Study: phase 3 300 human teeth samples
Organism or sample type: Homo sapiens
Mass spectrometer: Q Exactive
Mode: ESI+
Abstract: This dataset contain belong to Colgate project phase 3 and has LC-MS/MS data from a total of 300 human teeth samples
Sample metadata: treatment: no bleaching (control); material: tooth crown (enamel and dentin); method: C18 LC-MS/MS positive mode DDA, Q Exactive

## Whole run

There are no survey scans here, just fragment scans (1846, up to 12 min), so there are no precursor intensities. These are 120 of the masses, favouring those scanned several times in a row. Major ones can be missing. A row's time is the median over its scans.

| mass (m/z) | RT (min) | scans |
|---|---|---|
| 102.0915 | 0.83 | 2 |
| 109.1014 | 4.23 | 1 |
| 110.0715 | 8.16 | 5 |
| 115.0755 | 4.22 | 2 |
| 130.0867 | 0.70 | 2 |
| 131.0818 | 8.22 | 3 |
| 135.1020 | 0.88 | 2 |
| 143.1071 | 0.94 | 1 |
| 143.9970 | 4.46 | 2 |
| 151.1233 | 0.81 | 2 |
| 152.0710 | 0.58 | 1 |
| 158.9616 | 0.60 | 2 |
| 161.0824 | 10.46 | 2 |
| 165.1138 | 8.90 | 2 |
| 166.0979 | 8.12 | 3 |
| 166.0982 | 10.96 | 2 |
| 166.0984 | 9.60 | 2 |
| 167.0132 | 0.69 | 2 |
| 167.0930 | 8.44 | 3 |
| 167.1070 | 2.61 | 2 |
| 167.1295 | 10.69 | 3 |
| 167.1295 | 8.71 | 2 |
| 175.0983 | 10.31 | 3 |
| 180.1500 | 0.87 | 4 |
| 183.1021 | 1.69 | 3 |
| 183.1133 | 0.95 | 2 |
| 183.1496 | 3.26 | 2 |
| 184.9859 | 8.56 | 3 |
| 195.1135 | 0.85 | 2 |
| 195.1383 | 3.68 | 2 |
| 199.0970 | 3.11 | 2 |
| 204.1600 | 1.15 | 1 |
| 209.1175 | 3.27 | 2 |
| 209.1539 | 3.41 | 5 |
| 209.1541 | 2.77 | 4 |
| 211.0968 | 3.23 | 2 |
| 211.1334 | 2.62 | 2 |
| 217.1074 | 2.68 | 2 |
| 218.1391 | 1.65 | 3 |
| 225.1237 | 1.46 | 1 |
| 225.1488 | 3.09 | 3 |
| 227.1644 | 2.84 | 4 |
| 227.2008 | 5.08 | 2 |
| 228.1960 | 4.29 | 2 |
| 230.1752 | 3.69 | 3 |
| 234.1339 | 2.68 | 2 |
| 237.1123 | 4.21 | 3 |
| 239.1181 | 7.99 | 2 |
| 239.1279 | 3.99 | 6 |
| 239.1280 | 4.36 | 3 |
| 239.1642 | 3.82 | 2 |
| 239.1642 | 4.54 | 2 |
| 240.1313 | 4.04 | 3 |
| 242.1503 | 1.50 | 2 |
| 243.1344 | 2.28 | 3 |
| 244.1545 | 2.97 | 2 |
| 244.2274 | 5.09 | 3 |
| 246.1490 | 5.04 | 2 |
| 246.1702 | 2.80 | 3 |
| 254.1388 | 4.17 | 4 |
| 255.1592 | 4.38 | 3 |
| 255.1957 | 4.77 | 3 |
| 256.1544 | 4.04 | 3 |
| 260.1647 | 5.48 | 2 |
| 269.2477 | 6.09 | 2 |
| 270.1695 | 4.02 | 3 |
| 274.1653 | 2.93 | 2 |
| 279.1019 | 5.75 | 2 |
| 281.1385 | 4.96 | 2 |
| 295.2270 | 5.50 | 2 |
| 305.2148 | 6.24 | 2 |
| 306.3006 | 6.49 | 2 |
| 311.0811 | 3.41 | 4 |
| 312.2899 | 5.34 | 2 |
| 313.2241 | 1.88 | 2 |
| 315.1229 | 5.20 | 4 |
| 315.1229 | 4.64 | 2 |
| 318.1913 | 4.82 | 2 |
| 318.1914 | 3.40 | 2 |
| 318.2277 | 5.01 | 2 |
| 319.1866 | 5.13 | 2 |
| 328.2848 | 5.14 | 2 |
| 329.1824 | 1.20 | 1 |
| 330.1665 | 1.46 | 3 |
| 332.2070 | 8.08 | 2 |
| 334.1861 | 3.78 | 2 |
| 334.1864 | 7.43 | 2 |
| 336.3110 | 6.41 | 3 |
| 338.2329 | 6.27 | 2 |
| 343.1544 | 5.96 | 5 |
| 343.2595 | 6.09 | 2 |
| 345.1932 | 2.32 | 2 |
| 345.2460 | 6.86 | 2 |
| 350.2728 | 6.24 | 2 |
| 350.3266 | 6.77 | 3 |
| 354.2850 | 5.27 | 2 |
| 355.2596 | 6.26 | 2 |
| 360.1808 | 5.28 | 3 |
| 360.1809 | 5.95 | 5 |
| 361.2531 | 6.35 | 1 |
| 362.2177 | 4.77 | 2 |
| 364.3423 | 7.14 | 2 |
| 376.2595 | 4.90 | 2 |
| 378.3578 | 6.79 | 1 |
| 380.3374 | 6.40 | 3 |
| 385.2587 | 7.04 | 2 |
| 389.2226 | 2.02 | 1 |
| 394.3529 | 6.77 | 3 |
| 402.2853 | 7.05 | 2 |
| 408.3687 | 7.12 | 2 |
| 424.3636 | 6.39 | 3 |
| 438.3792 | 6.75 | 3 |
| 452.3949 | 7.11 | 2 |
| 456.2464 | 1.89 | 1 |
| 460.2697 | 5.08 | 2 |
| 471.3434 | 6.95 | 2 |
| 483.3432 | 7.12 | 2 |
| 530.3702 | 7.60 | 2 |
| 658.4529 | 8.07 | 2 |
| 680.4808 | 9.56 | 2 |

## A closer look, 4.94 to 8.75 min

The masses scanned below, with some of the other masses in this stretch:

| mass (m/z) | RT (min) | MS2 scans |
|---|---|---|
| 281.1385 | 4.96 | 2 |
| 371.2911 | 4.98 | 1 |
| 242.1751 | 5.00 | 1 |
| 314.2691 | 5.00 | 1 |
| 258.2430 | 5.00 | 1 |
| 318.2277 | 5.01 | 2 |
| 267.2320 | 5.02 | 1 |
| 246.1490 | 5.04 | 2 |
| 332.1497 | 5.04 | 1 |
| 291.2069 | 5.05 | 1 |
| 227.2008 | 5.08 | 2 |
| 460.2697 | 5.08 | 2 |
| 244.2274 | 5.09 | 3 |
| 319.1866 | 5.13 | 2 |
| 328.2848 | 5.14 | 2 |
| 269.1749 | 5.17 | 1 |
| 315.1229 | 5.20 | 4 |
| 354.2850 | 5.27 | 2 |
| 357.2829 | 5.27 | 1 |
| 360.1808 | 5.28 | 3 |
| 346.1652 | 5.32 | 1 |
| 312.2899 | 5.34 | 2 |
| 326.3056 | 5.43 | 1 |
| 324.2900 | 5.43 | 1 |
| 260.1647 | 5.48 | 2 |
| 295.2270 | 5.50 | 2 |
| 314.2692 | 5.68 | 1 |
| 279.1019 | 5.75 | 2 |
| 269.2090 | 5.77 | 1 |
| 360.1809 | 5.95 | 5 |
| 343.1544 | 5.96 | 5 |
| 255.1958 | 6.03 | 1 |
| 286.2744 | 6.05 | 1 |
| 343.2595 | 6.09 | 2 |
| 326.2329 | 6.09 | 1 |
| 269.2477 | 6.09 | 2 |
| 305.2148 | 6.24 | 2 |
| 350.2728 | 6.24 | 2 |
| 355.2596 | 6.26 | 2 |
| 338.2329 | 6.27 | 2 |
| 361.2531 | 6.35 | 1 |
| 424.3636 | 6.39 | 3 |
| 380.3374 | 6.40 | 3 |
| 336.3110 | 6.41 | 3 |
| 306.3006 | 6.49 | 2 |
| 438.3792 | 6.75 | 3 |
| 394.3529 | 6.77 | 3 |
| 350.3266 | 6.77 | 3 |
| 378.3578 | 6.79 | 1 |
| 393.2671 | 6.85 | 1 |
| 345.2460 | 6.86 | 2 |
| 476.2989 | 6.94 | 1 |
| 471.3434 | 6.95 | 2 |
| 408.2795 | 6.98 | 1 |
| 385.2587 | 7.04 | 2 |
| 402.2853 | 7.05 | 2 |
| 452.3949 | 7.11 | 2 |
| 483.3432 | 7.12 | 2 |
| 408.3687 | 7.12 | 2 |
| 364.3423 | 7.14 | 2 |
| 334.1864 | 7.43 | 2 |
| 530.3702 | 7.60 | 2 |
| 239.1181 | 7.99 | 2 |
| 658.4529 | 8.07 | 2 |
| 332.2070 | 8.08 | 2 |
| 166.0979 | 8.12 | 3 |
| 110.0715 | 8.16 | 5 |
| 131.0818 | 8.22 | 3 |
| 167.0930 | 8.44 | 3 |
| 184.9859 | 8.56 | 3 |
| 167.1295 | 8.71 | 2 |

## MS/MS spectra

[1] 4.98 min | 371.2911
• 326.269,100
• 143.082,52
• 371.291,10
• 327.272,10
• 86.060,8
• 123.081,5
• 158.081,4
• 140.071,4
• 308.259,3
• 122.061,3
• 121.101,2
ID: Ion formula probably C20H39N2O4+. Confidence 0.88.
Peak formulas, by exact mass: 371.291 = C20H39N2O4+ precursor; 326.269 = C19H36NO3+ (loss of CH3NO); 143.082 = C6H11N2O2+; 123.081 = C8H11O+; 86.060 = C4H8NO+

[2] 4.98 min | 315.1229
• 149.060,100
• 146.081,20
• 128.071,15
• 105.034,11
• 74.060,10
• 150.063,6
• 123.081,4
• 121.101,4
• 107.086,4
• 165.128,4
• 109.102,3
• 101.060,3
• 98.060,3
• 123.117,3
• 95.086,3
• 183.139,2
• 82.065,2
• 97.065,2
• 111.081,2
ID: [M+H]+ of C18H18O5; a weak lead is Diethylene glycol dibenzoate, O=C(OCCOCCOC(=O)c1ccccc1)c1ccccc1 or something close to it. Confidence 0.58.
Candidates for C18H18O5 [M+H]+, with the chance of each: Diethylene glycol dibenzoate, O=C(OCCOCCOC(=O)c1ccccc1)c1ccccc1 (0.43); something else (0.57)
Peak formulas, by exact mass: 149.060 = C9H9O2+ (loss of C9H10O3); 123.081 = C8H11O+ (loss of C10H8O4); 105.034 = C7H5O+

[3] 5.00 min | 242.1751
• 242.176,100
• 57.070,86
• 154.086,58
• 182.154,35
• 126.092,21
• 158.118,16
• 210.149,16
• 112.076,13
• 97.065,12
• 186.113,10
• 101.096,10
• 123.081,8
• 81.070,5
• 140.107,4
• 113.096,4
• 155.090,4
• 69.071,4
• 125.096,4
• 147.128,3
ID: The ion is C13H24NO3+. Confidence 0.99.
Peak formulas, by exact mass: 242.176 = C13H24NO3+ precursor; 210.149 = C12H20NO2+ (loss of CH4O); 186.113 = C9H16NO3+ (loss of C4H8); 182.154 = C11H20NO+ (loss of C2H4O2); 158.118 = C8H16NO2+ (loss of C5H8O); 154.086 = C8H12NO2+ (loss of C5H12O); 140.107 = C8H14NO+ (loss of C5H10O2); 126.092 = C7H12NO+ (loss of C6H12O2); 125.096 = C8H13O+ (loss of C5H11NO2); 123.081 = C8H11O+ (loss of C5H13NO2); 113.096 = C7H13O+ (loss of C6H11NO2); 112.076 = C6H10NO+ (loss of C7H14O2); 101.096 = C6H13O+ (loss of C7H11NO2); 97.065 = C6H9O+ (loss of C7H15NO2); 81.070 = C6H9+ (loss of C7H15NO3); 69.071 = C5H9+ (loss of C8H15NO3); 57.070 = C4H9+ (loss of C9H15NO3)

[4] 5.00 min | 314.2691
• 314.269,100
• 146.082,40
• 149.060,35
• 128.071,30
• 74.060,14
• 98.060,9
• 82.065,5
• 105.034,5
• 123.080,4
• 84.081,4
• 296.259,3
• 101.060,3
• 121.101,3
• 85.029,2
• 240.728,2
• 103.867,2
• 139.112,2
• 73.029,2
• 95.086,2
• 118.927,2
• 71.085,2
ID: The ion is C18H36NO3+. Confidence 0.94.
Peak formulas, by exact mass: 314.269 = C18H36NO3+ precursor; 296.259 = C18H34NO2+ (loss of H2O); 146.082 = C6H12NO3+ (loss of C12H24); 139.112 = C9H15O+ (loss of C9H21NO2); 128.071 = C6H10NO2+ (loss of C12H26O); 123.080 = C8H11O+; 121.101 = C9H13+; 105.034 = C7H5O+; 101.060 = C5H9O2+; 98.060 = C5H8NO+; 95.086 = C7H11+; 85.029 = C4H5O2+; 84.081 = C5H10N+; 82.065 = C5H8N+; 74.060 = C3H8NO+; 73.029 = C3H5O2+

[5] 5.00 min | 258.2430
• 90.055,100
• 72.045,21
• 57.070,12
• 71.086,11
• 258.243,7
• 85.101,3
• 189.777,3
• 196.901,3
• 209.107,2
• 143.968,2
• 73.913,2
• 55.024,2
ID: C15H32NO2+; most likely C15H31NO2 as [M+H]+. No structure assigned. Confidence 0.97.
Peak formulas, by exact mass: 258.243 = C15H32NO2+ precursor; 90.055 = C3H8NO2+ (loss of C12H24); 72.045 = C3H6NO+ (loss of C12H26O); 71.086 = C5H11+ (loss of C10H21NO2); 57.070 = C4H9+

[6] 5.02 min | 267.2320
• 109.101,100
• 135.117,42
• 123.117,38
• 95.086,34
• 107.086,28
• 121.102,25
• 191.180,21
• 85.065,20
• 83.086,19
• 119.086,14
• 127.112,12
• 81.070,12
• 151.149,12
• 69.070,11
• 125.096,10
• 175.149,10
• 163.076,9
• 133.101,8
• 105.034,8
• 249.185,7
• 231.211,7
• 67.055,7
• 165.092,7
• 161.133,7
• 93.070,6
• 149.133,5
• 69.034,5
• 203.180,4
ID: C17H31O2+; most likely C17H30O2 as [M+H]+. No structure assigned. Confidence 0.79.
Peak formulas, by exact mass: 231.211 = C17H27+ (loss of 2 H2O); 203.180 = C15H23+; 191.180 = C14H23+ (loss of C3H8O2); 151.149 = C11H19+ (loss of C6H12O2); 149.133 = C11H17+ (loss of C6H14O2); 135.117 = C10H15+ (loss of C7H16O2); 133.101 = C10H13+; 127.112 = C8H15O+ (loss of C9H16O); 125.096 = C8H13O+ (loss of C9H18O); 123.117 = C9H15+ (loss of C8H16O2); 121.102 = C9H13+ (loss of C8H18O2); 119.086 = C9H11+; 109.101 = C8H13+ (loss of C9H18O2); 107.086 = C8H11+ (loss of C9H20O2); 95.086 = C7H11+ (loss of C10H20O2); 93.070 = C7H9+ (loss of C10H22O2); 85.065 = C5H9O+ (loss of C12H22O); 83.086 = C6H11+ (loss of C11H20O2); 81.070 = C6H9+ (loss of C11H22O2); 69.070 = C5H9+ (loss of C12H22O2); 69.034 = C4H5O+ (loss of C13H26O); 67.055 = C5H7+

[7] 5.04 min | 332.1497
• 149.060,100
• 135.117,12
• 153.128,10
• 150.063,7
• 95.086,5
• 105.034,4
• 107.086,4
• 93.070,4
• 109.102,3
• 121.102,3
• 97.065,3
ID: [M+NH4]+ of C18H18O5, probably Diethylene glycol dibenzoate, O=C(OCCOCCOC(=O)c1ccccc1)c1ccccc1. Confidence 0.80.
Candidates for C18H18O5 [M+NH4]+, with the chance of each: Diethylene glycol dibenzoate, O=C(OCCOCCOC(=O)c1ccccc1)c1ccccc1 (0.80); something else (0.20)
Peak formulas, by exact mass: 153.128 = C10H17O+ (loss of C8H5NO4); 149.060 = C9H9O2+ (piece *CCOC(=O)c1ccccc1); 135.117 = C10H15+ (loss of C8H7NO5); 105.034 = C7H5O+ benzoyl; 95.086 = C7H11+

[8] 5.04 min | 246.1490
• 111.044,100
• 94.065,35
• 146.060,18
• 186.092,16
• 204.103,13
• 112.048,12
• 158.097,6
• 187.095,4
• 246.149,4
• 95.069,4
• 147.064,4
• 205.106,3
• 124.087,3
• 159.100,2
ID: C15H20NO2+; most likely C15H19NO2 as [M+H]+. No structure assigned. Confidence 0.81.
Peak formulas, by exact mass: 246.149 = C15H20NO2+ precursor; 204.103 = C12H14NO2+ (loss of C3H6); 186.092 = C12H12NO+ (loss of C3H8O); 158.097 = C11H12N+ (loss of C4H8O2); 146.060 = C9H8NO+ (loss of C6H12O); 111.044 = C6H7O2+ (loss of C9H13N); 94.065 = C6H8N+ (loss of C9H12O2)

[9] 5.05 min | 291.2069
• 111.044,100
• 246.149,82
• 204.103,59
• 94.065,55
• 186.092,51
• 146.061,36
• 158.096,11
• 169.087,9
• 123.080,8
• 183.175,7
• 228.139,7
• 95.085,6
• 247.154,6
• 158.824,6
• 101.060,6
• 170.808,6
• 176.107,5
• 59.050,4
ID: Neutral losses: C2H7N to 246.149. Ranked ion formulas (unconfirmed): C17H27N2O2+ 0.80. The first would be C17H26N2O2 as [M+H]+. Assuming C17H27N2O2+: fragments: 246.149 C15H20NO2+, 228.139 C15H18NO+, 204.103 C12H14NO2+, 183.175 C12H23O+, 176.107 C11H14NO+, 158.096 C11H12N+, 146.061 C9H8NO+, 123.080 C8H11O+, 111.044 C6H7O2+, 101.060 C5H9O2+, 95.085 C7H11+, 94.065 C6H8N+, 59.050 C3H7O+. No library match.

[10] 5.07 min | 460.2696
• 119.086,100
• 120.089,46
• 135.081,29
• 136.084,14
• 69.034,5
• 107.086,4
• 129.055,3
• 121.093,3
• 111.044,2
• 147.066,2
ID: Low-mass fragments fit 135.081 C9H11O+, 119.086 C9H11+, 69.034 C4H5O+. No confident formula. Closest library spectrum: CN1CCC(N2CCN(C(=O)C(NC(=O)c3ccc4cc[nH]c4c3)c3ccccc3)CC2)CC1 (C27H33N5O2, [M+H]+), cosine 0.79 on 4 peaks; too weak to name it.

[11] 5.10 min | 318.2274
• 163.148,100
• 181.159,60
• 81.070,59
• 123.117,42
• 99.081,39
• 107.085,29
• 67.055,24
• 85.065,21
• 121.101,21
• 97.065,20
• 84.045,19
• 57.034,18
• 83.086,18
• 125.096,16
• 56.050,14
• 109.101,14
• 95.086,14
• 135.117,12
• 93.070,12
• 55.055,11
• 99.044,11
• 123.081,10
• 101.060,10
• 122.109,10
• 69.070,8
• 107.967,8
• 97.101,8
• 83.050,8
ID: C16H32NO5+; most likely C16H28O5 as [M+NH4]+. No structure assigned. Confidence 0.89.
Peak formulas, by exact mass: 181.159 = C12H21O+ (loss of C4H11NO4); 163.148 = C12H19+; 135.117 = C10H15+; 125.096 = C8H13O+ (loss of C8H19NO4); 123.117 = C9H15+ (loss of C7H17NO5); 123.081 = C8H11O+; 121.101 = C9H13+; 109.101 = C8H13+; 107.085 = C8H11+; 101.060 = C5H9O2+; 99.081 = C6H11O+; 99.044 = C5H7O2+; 97.101 = C7H13+; 97.065 = C6H9O+; 95.086 = C7H11+; 93.070 = C7H9+; 85.065 = C5H9O+; 83.086 = C6H11+; 83.050 = C5H7O+; 81.070 = C6H9+; 69.070 = C5H9+; 67.055 = C5H7+; 57.034 = C3H5O+; 55.055 = C4H7+

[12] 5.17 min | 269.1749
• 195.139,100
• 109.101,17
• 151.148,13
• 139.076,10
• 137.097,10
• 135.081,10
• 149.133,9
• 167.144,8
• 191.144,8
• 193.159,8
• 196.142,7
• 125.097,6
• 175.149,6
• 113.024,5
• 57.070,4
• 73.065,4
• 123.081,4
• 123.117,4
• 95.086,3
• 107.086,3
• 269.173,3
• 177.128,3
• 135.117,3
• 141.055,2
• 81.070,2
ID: C15H25O4+; most likely C15H24O4 as [M+H]+. No structure assigned. Confidence 0.90.
Peak formulas, by exact mass: 269.173 = C15H25O4+ precursor; 195.139 = C12H19O2+ (loss of C3H6O2); 193.159 = C13H21O+ (loss of C2H4O3); 191.144 = C13H19O+ (loss of C2H6O3); 175.149 = C13H19+ (loss of C2H6O4); 167.144 = C11H19O+ (loss of C4H6O3); 151.148 = C11H19+ (loss of C4H6O4); 149.133 = C11H17+ (loss of C4H8O4); 139.076 = C8H11O2+ (loss of C7H14O2); 137.097 = C9H13O+ (loss of C6H12O3); 135.081 = C9H11O+ (loss of C6H14O3); 125.097 = C8H13O+ (loss of C7H12O3); 113.024 = C5H5O3+ (loss of C10H20O); 109.101 = C8H13+ (loss of C7H12O4); 57.070 = C4H9+

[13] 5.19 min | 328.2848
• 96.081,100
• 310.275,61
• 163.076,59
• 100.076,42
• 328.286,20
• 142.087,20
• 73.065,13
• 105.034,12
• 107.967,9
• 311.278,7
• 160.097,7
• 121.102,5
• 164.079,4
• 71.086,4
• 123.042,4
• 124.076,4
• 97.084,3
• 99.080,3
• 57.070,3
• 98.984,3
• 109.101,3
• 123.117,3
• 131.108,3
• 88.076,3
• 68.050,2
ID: The ion is C19H38NO3+. Confidence 0.99.
Peak formulas, by exact mass: 328.286 = C19H38NO3+ precursor; 310.275 = C19H36NO2+ (loss of H2O); 160.097 = C7H14NO3+ (loss of C12H24); 142.087 = C7H12NO2+ (loss of C12H26O); 121.102 = C9H13+; 105.034 = C7H5O+; 100.076 = C5H10NO+; 96.081 = C6H10N+; 73.065 = C4H9O+; 71.086 = C5H11+

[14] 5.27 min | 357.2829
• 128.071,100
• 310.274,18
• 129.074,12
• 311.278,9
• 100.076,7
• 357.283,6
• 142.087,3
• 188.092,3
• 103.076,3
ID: Ion formula probably C20H38NO4+. The selected precursor is its M+1 isotope peak. Confidence 0.70.

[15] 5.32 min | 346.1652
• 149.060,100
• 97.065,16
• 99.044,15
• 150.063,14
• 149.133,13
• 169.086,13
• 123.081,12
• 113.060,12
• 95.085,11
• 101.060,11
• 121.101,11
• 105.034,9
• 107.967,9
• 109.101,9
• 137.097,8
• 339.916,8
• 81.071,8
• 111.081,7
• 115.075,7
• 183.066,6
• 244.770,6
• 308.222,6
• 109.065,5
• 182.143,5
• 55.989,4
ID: The ion is C19H24NO5+. Confidence 0.99.
Peak formulas, by exact mass: 183.066 = C9H11O4+ (loss of C10H13NO); 169.086 = C9H13O3+ (loss of C10H11NO2); 149.133 = C11H17+ (loss of C8H7NO5); 149.060 = C9H9O2+ (loss of C10H15NO3); 137.097 = C9H13O+; 123.081 = C8H11O+; 121.101 = C9H13+; 115.075 = C6H11O2+; 113.060 = C6H9O2+; 111.081 = C7H11O+; 109.101 = C8H13+; 109.065 = C7H9O+; 105.034 = C7H5O+; 101.060 = C5H9O2+; 99.044 = C5H7O2+; 97.065 = C6H9O+; 95.085 = C7H11+; 81.071 = C6H9+

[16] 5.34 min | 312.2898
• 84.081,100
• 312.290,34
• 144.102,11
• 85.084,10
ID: C19H38NO2+; most likely C19H37NO2 as [M+H]+. No structure assigned. Confidence 0.93.
Candidates for C19H37NO2 [M+H]+, with the chance of each: CCCCCCCCCCCCOC(=O)CCN1CCCC1 (in silico) (0.13); something else (0.87)
Peak formulas, by exact mass: 312.290 = C19H38NO2+ precursor; 144.102 = C7H14NO2+ (loss of C12H24); 84.081 = C5H10N+

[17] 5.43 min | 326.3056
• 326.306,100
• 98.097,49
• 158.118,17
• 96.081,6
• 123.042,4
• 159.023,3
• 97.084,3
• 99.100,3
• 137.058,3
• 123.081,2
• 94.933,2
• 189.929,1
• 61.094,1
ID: The ion is C20H40NO2+. Confidence 0.99.
Peak formulas, by exact mass: 326.306 = C20H40NO2+ precursor; 158.118 = C8H16NO2+ (loss of C12H24); 98.097 = C6H12N+; 96.081 = C6H10N+

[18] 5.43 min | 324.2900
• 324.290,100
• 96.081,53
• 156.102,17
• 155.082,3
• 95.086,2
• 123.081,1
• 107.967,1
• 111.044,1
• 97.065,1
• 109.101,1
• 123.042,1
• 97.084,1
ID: The ion is C20H38NO2+. Confidence 0.99.
Peak formulas, by exact mass: 324.290 = C20H38NO2+ precursor; 156.102 = C8H14NO2+ (loss of C12H24); 96.081 = C6H10N+

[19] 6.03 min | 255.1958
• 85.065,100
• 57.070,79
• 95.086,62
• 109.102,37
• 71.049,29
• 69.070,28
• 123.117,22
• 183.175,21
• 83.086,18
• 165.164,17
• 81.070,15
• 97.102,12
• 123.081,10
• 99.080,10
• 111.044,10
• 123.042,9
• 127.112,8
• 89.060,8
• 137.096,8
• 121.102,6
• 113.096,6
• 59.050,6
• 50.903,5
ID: The ion is C15H27O3+. Confidence 1.00.
Peak formulas, by exact mass: 183.175 = C12H23O+ (loss of C3H4O2); 165.164 = C12H21+ (loss of C3H6O3); 137.096 = C9H13O+ (loss of C6H14O2); 127.112 = C8H15O+ (loss of C7H12O2); 123.117 = C9H15+ (loss of C6H12O3); 123.081 = C8H11O+ (loss of C7H16O2); 121.102 = C9H13+ (loss of C6H14O3); 113.096 = C7H13O+ (loss of C8H14O2); 111.044 = C6H7O2+ (loss of C9H20O); 109.102 = C8H13+ (loss of C7H14O3); 99.080 = C6H11O+ (loss of C9H16O2); 97.102 = C7H13+ (loss of C8H14O3); 95.086 = C7H11+ (loss of C8H16O3); 85.065 = C5H9O+ (loss of C10H18O2); 83.086 = C6H11+ (loss of C9H16O3); 81.070 = C6H9+ (loss of C9H18O3); 71.049 = C4H7O+ (loss of C11H20O2); 69.070 = C5H9+ (loss of C10H18O3); 59.050 = C3H7O+ (loss of C12H20O2); 57.070 = C4H9+ (loss of C11H18O3)

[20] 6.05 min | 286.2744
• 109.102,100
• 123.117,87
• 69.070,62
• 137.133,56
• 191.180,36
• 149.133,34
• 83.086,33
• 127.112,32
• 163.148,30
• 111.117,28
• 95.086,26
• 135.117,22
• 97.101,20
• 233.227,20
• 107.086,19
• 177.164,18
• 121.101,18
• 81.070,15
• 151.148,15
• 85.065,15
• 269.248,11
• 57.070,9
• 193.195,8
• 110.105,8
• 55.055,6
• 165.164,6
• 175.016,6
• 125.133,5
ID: C17H36NO2+; most likely C17H32O2 as [M+NH4]+. No structure assigned. Confidence 0.97.
Peak formulas, by exact mass: 269.248 = C17H33O2+ (loss of NH3); 233.227 = C17H29+ (loss of 2 H2O + NH3); 193.195 = C14H25+; 191.180 = C14H23+; 151.148 = C11H19+; 149.133 = C11H17+; 137.133 = C10H17+; 135.117 = C10H15+; 127.112 = C8H15O+ (loss of C9H21NO); 125.133 = C9H17+ (loss of C8H19NO2); 123.117 = C9H15+; 121.101 = C9H13+; 111.117 = C8H15+ (loss of C9H21NO2); 109.102 = C8H13+; 107.086 = C8H11+; 97.101 = C7H13+ (loss of C10H23NO2); 95.086 = C7H11+; 85.065 = C5H9O+; 83.086 = C6H11+; 81.070 = C6H9+; 69.070 = C5H9+; 57.070 = C4H9+; 55.055 = C4H7+

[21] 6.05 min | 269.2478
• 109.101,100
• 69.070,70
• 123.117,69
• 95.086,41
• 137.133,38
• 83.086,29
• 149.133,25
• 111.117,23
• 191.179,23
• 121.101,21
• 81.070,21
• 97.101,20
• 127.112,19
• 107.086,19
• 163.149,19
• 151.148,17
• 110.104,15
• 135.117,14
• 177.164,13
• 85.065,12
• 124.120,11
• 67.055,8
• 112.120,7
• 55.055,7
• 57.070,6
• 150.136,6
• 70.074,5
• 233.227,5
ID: Comes out with scan 20, and the two masses fit one molecule, C17H32O2, as [M+NH4]+ there and [M+H]+ here. That would make the ion C17H33O2+.
Candidates for C17H32O2 [M+H]+, with the chance of each: CC(O)CC1C(C)(O)CCC2C(C)(C)CCCC21C (0.16); something else (0.84)
Peak formulas, by exact mass: 233.227 = C17H29+ (loss of 2 H2O); 191.179 = C14H23+; 151.148 = C11H19+ (loss of C6H14O2); 137.133 = C10H17+ (loss of C7H16O2); 135.117 = C10H15+; 127.112 = C8H15O+ (loss of C9H18O); 123.117 = C9H15+ (loss of C8H18O2); 121.101 = C9H13+; 111.117 = C8H15+ (loss of C9H18O2); 109.101 = C8H13+ (loss of C9H20O2); 107.086 = C8H11+; 97.101 = C7H13+ (loss of C10H20O2); 95.086 = C7H11+ (loss of C10H22O2); 85.065 = C5H9O+ (loss of C12H24O); 83.086 = C6H11+ (loss of C11H22O2); 81.070 = C6H9+ (loss of C11H24O2); 69.070 = C5H9+; 67.055 = C5H7+; 57.070 = C4H9+; 55.055 = C4H7+

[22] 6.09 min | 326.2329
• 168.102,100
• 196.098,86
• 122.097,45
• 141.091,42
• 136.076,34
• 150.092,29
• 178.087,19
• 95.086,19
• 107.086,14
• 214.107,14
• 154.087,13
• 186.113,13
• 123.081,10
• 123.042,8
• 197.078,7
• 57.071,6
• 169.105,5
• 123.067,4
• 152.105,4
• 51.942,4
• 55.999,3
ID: C18H32NO4+; most likely C18H31NO4 as [M+H]+. No structure assigned. Confidence 0.97.
Peak formulas, by exact mass: 214.107 = C10H16NO4+ (loss of C8H16); 196.098 = C10H14NO3+ (loss of C8H18O); 186.113 = C9H16NO3+ (loss of C9H16O); 178.087 = C10H12NO2+; 168.102 = C9H14NO2+ (loss of C9H18O2); 154.087 = C8H12NO2+ (loss of C10H20O2); 150.092 = C9H12NO+ (loss of C9H20O3); 141.091 = C8H13O2+ (loss of C10H19NO2); 136.076 = C8H10NO+ (loss of C10H22O3); 123.081 = C8H11O+; 122.097 = C8H12N+; 107.086 = C8H11+; 95.086 = C7H11+; 57.071 = C4H9+

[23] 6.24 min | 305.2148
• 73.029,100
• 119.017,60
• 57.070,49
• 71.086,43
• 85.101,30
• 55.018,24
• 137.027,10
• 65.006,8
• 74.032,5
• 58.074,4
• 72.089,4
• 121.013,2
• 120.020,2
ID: C16H33O3S+; most likely C16H32O3S as [M+H]+. No structure assigned. Confidence 0.98.
Candidates for C16H32O3S [M+H]+, with the chance of each: CCCCCCCCCCCCOC(=O)CC[S+](C)[O-] (in silico) (0.16); something else (0.84)
Peak formulas, by exact mass: 137.027 = C4H9O3S+ (loss of C12H24); 119.017 = C4H7O2S+ (loss of C12H26O); 85.101 = C6H13+; 73.029 = C3H5O2+; 71.086 = C5H11+; 65.006 = CH5OS+; 57.070 = C4H9+; 55.018 = C3H3O+

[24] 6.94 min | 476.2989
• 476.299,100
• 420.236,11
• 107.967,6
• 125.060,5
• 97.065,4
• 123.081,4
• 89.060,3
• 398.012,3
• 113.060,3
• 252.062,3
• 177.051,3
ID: Ion formula probably C25H43NNaO6+. This scan alone may not settle the call. Confidence 0.85.
Peak formulas, by exact mass: 476.299 = C25H43NNaO6+ precursor; 420.236 = C21H35NNaO6+ (loss of C4H8); 252.062 = C10H13NaO6+•; 125.060 = C7H9O2+; 123.081 = C8H11O+; 113.060 = C6H9O2+; 97.065 = C6H9O+

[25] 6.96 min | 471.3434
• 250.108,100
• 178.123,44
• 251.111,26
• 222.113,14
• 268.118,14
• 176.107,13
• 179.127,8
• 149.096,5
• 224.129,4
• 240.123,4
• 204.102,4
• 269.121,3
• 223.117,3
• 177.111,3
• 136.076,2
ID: Ion formula probably C25H47N2O6+. This ion alone may not settle the call. Confidence 0.72.
Peak formulas, by exact mass: 250.108 = C13H16NO4+; 240.123 = C12H18NO4+; 224.129 = C12H18NO3+; 222.113 = C12H16NO3+; 178.123 = C11H16NO+; 176.107 = C11H14NO+; 149.096 = C10H13O+

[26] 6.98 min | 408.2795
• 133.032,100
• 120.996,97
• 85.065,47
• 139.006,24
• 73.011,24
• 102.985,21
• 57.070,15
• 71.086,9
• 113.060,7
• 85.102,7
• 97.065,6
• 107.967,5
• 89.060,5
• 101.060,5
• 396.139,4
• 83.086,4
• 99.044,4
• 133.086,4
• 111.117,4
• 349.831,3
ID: Low-mass fragments fit 97.065 C6H9O+, 85.102 C6H13+, 85.065 C5H9O+, 71.086 C5H11+, 57.070 C4H9+. Ranked ion formulas (unconfirmed): C20H42NO5S+ 0.15. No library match.

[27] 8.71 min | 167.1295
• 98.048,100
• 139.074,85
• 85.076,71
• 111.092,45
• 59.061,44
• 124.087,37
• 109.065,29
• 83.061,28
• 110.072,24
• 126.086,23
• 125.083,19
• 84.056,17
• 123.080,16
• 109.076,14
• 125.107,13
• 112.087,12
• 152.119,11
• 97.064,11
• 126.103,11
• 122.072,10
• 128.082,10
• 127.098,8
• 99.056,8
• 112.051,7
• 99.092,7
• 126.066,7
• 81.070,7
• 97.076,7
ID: The ion is C8H15N4+. Confidence 0.91.
Peak formulas, by exact mass: 127.098 = C5H11N4+ (loss of C3H4); 126.103 = C6H12N3+ (loss of C2H3N); 125.107 = C7H13N2+ (loss of CH2N2); 125.083 = C5H9N4+ (loss of C3H6); 124.087 = C6H10N3+ (loss of C2H5N); 122.072 = C6H8N3+ (loss of C2H7N); 112.087 = C5H10N3+ (loss of C3H5N); 111.092 = C6H11N2+ (loss of C2H4N2); 110.072 = C5H8N3+ (loss of C3H7N); 109.076 = C6H9N2+ (loss of C2H6N2); 99.092 = C5H11N2+ (loss of C3H4N2); 97.076 = C5H9N2+ (loss of C3H6N2); 85.076 = C4H9N2+ (loss of C4H6N2); 84.056 = C3H6N3+ (loss of C5H9N); 83.061 = C4H7N2+ (loss of C4H8N2); 81.070 = C6H9+ (loss of C2H6N4); 59.061 = C2H7N2+ (loss of C6H8N2)

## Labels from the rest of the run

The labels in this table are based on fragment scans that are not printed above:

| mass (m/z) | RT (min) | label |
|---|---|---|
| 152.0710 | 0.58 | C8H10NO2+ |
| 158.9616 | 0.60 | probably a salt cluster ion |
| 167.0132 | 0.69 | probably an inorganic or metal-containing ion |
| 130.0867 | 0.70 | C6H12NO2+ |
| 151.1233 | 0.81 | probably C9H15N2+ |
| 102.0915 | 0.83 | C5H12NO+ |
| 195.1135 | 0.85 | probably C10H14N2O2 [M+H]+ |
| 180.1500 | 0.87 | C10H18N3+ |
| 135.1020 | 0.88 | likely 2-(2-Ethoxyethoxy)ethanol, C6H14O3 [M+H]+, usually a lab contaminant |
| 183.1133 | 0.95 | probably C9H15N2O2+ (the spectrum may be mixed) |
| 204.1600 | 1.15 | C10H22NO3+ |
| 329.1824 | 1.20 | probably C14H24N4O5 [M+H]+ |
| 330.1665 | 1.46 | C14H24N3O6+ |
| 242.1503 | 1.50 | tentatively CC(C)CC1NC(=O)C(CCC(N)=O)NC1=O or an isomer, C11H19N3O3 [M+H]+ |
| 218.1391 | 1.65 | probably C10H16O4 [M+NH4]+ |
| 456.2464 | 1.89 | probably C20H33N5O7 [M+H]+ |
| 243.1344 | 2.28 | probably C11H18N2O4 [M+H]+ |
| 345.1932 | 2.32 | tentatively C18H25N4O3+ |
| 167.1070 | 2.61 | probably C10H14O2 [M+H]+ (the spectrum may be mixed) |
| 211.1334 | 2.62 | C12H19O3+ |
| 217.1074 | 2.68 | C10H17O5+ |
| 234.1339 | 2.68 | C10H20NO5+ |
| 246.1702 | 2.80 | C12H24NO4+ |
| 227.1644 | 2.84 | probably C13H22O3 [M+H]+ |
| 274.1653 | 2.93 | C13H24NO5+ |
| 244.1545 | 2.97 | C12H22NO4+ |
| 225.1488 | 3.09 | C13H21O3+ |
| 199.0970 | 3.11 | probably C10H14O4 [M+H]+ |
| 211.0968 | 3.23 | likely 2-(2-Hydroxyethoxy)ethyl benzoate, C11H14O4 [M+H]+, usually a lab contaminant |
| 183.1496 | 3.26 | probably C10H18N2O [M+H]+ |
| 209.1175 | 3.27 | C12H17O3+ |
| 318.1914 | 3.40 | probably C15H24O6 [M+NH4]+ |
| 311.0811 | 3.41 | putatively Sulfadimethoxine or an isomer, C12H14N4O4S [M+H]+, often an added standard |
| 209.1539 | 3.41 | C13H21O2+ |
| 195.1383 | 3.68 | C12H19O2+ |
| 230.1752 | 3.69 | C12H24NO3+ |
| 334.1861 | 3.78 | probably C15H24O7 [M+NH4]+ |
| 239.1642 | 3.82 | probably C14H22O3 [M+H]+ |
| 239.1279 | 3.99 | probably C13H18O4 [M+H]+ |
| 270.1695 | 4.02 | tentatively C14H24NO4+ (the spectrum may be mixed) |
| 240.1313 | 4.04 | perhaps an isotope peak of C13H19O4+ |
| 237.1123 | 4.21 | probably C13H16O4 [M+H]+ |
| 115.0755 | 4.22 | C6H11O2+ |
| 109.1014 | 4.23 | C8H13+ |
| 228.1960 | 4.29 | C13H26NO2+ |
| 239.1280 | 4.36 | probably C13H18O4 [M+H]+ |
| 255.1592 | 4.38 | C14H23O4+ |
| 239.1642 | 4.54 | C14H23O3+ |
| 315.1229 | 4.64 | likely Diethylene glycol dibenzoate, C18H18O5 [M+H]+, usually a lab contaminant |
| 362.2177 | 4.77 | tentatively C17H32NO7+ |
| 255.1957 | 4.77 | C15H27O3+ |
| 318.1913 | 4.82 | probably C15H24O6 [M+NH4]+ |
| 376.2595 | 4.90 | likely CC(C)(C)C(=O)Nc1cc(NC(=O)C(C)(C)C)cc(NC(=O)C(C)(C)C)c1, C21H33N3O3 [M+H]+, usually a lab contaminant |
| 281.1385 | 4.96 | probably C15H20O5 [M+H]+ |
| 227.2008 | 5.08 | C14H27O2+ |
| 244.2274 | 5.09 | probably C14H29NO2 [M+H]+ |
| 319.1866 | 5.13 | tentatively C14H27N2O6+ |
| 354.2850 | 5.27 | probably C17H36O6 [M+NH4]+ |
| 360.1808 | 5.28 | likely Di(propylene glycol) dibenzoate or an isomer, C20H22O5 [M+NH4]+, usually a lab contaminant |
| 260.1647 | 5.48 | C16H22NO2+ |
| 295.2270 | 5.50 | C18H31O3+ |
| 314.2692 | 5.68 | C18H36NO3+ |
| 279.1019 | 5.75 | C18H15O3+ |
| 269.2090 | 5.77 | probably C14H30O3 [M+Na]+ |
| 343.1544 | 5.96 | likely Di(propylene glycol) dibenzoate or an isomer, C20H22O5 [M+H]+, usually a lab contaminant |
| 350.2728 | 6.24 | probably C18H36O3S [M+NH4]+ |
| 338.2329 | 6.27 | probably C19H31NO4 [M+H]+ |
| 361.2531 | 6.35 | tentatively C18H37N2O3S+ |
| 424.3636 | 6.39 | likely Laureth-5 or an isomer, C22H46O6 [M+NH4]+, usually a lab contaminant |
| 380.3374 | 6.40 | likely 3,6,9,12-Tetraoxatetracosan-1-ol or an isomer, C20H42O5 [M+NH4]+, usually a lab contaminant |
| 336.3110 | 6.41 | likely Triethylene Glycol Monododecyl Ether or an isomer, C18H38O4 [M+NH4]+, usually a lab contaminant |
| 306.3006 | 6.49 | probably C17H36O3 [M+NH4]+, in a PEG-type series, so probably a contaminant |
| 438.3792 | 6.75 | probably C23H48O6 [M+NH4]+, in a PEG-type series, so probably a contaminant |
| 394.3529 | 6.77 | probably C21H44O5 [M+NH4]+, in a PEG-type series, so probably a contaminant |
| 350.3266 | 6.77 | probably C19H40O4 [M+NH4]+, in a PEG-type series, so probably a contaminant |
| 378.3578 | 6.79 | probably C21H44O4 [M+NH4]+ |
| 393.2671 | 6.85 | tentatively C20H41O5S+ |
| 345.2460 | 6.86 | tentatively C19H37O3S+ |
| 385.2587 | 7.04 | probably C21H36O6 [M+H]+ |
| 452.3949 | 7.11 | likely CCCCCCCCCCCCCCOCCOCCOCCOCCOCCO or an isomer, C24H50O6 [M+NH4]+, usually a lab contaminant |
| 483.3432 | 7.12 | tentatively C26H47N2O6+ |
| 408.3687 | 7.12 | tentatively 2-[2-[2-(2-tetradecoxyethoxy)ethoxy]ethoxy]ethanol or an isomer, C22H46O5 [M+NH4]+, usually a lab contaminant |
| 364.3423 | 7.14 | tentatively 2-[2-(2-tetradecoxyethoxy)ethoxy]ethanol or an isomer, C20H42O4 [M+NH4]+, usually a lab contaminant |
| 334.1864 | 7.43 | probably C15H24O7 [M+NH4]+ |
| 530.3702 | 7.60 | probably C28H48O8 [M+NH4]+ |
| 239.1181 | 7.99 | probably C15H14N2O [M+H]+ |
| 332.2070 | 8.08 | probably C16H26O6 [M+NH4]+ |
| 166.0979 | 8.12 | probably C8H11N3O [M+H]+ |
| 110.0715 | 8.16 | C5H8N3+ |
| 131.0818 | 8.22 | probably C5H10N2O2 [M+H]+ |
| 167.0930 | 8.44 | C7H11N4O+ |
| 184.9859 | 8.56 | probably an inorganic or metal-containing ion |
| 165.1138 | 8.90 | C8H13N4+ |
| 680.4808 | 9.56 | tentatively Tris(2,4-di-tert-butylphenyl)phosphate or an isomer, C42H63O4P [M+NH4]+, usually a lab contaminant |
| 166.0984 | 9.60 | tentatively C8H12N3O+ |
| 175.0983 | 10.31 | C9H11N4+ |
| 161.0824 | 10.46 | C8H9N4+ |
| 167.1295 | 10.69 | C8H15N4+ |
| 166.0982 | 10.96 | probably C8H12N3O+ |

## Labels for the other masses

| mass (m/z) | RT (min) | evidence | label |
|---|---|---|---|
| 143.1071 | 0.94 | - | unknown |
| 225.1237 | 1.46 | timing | probably [M+H-NH3]+ of the molecule that gives 242.1503 (tentatively CC(C)CC1NC(=O)C(CCC(N)=O)NC1=O or an isomer) |
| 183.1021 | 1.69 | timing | probably [M+H-H2O]+ of the molecule that gives 218.1391 (C10H16O4) |
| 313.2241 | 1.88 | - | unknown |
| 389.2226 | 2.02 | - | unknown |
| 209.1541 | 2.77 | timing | probably [M+H-H2O]+ of the molecule that gives 227.1644 (C13H22O3) |
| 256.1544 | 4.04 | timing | probably [M+NH4]+ of the molecule that gives 239.1279 (C13H18O4) |
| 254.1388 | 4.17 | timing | probably [M+NH4]+ of the molecule that gives 237.1123 (C13H16O4) |
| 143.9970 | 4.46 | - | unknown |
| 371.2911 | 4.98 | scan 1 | tentatively C20H39N2O4+ |
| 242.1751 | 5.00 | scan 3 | C13H24NO3+ |
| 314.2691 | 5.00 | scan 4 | C18H36NO3+ |
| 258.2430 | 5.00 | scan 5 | probably C15H31NO2 [M+H]+ |
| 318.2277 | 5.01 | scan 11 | probably C16H28O5 [M+NH4]+ |
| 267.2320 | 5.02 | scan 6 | probably C17H30O2 [M+H]+ |
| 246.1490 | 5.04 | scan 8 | probably C15H19NO2 [M+H]+ |
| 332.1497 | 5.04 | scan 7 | likely Diethylene glycol dibenzoate, C18H18O5 [M+NH4]+, usually a lab contaminant |
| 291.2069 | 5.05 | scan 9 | unknown |
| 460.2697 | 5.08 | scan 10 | unknown |
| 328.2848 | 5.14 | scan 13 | C19H38NO3+ |
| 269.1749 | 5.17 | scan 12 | probably C15H24O4 [M+H]+ |
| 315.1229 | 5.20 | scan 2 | tentatively Diethylene glycol dibenzoate or an isomer, C18H18O5 [M+H]+, usually a lab contaminant |
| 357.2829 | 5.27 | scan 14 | perhaps an isotope peak of C20H38NO4+ |
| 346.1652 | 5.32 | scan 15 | C19H24NO5+ |
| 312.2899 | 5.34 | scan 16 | probably C19H37NO2 [M+H]+ |
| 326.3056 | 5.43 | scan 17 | C20H40NO2+ |
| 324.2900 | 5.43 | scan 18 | C20H38NO2+ |
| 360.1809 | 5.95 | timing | probably [M+NH4]+ of the molecule that gives 343.1544 (likely Di(propylene glycol) dibenzoate or an isomer), usually a lab contaminant |
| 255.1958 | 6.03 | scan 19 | C15H27O3+ |
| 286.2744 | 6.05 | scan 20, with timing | probably [M+NH4]+ of the molecule that gives 269.2477 (C17H32O2) |
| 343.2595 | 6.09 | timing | probably [M+NH4]+ of the molecule that gives 326.2329 (C18H31NO4) |
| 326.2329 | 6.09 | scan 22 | probably C18H31NO4 [M+H]+ |
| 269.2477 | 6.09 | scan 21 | probably C17H32O2 [M+H]+ |
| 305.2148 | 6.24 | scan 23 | probably C16H32O3S [M+H]+ |
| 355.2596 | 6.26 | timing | probably [M+NH4]+ of the molecule that gives 338.2329 (C19H31NO4) |
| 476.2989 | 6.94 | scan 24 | tentatively C25H43NNaO6+ |
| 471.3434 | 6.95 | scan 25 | tentatively C25H47N2O6+ |
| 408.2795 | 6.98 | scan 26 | unknown |
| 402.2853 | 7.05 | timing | probably [M+NH4]+ of the molecule that gives 385.2587 (C21H36O6) |
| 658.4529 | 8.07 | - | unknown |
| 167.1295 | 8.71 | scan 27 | C8H15N4+ |

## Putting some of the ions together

- At 1.50 min, 2 masses probably come from one molecule, tentatively CC(C)CC1NC(=O)C(CCC(N)=O)NC1=O or an isomer (C11H19N3O3): 242.1503 [M+H]+ and 225.1237 [M+H-NH3]+.
- At 1.65 min, 2 masses probably come from one molecule, C10H16O4: 218.1391 [M+NH4]+ and 183.1021 [M+H-H2O]+.
- At 2.84 min, 2 masses probably come from one molecule, C13H22O3: 227.1644 [M+H]+ and 209.1541 [M+H-H2O]+.
- At 3.99 min, 2 masses probably come from one molecule, C13H18O4: 239.1279 [M+H]+ and 256.1544 [M+NH4]+.
- At 4.21 min, 2 masses probably come from one molecule, C13H16O4: 237.1123 [M+H]+ and 254.1388 [M+NH4]+.
- At 5.96 min, 2 masses probably come from one molecule, likely Di(propylene glycol) dibenzoate or an isomer (C20H22O5), usually a lab contaminant: 343.1544 [M+H]+ and 360.1809 [M+NH4]+.
- At 6.09 min, 2 masses probably come from one molecule, C18H31NO4: 326.2329 [M+H]+ and 343.2595 [M+NH4]+.
- At 6.09 min, 2 masses probably come from one molecule, C17H32O2: 269.2477 [M+H]+ and 286.2744 [M+NH4]+.
- At 6.27 min, 2 masses probably come from one molecule, C19H31NO4: 338.2329 [M+H]+ and 355.2596 [M+NH4]+.
- At 7.04 min, 2 masses probably come from one molecule, C21H36O6: 385.2587 [M+H]+ and 402.2853 [M+NH4]+.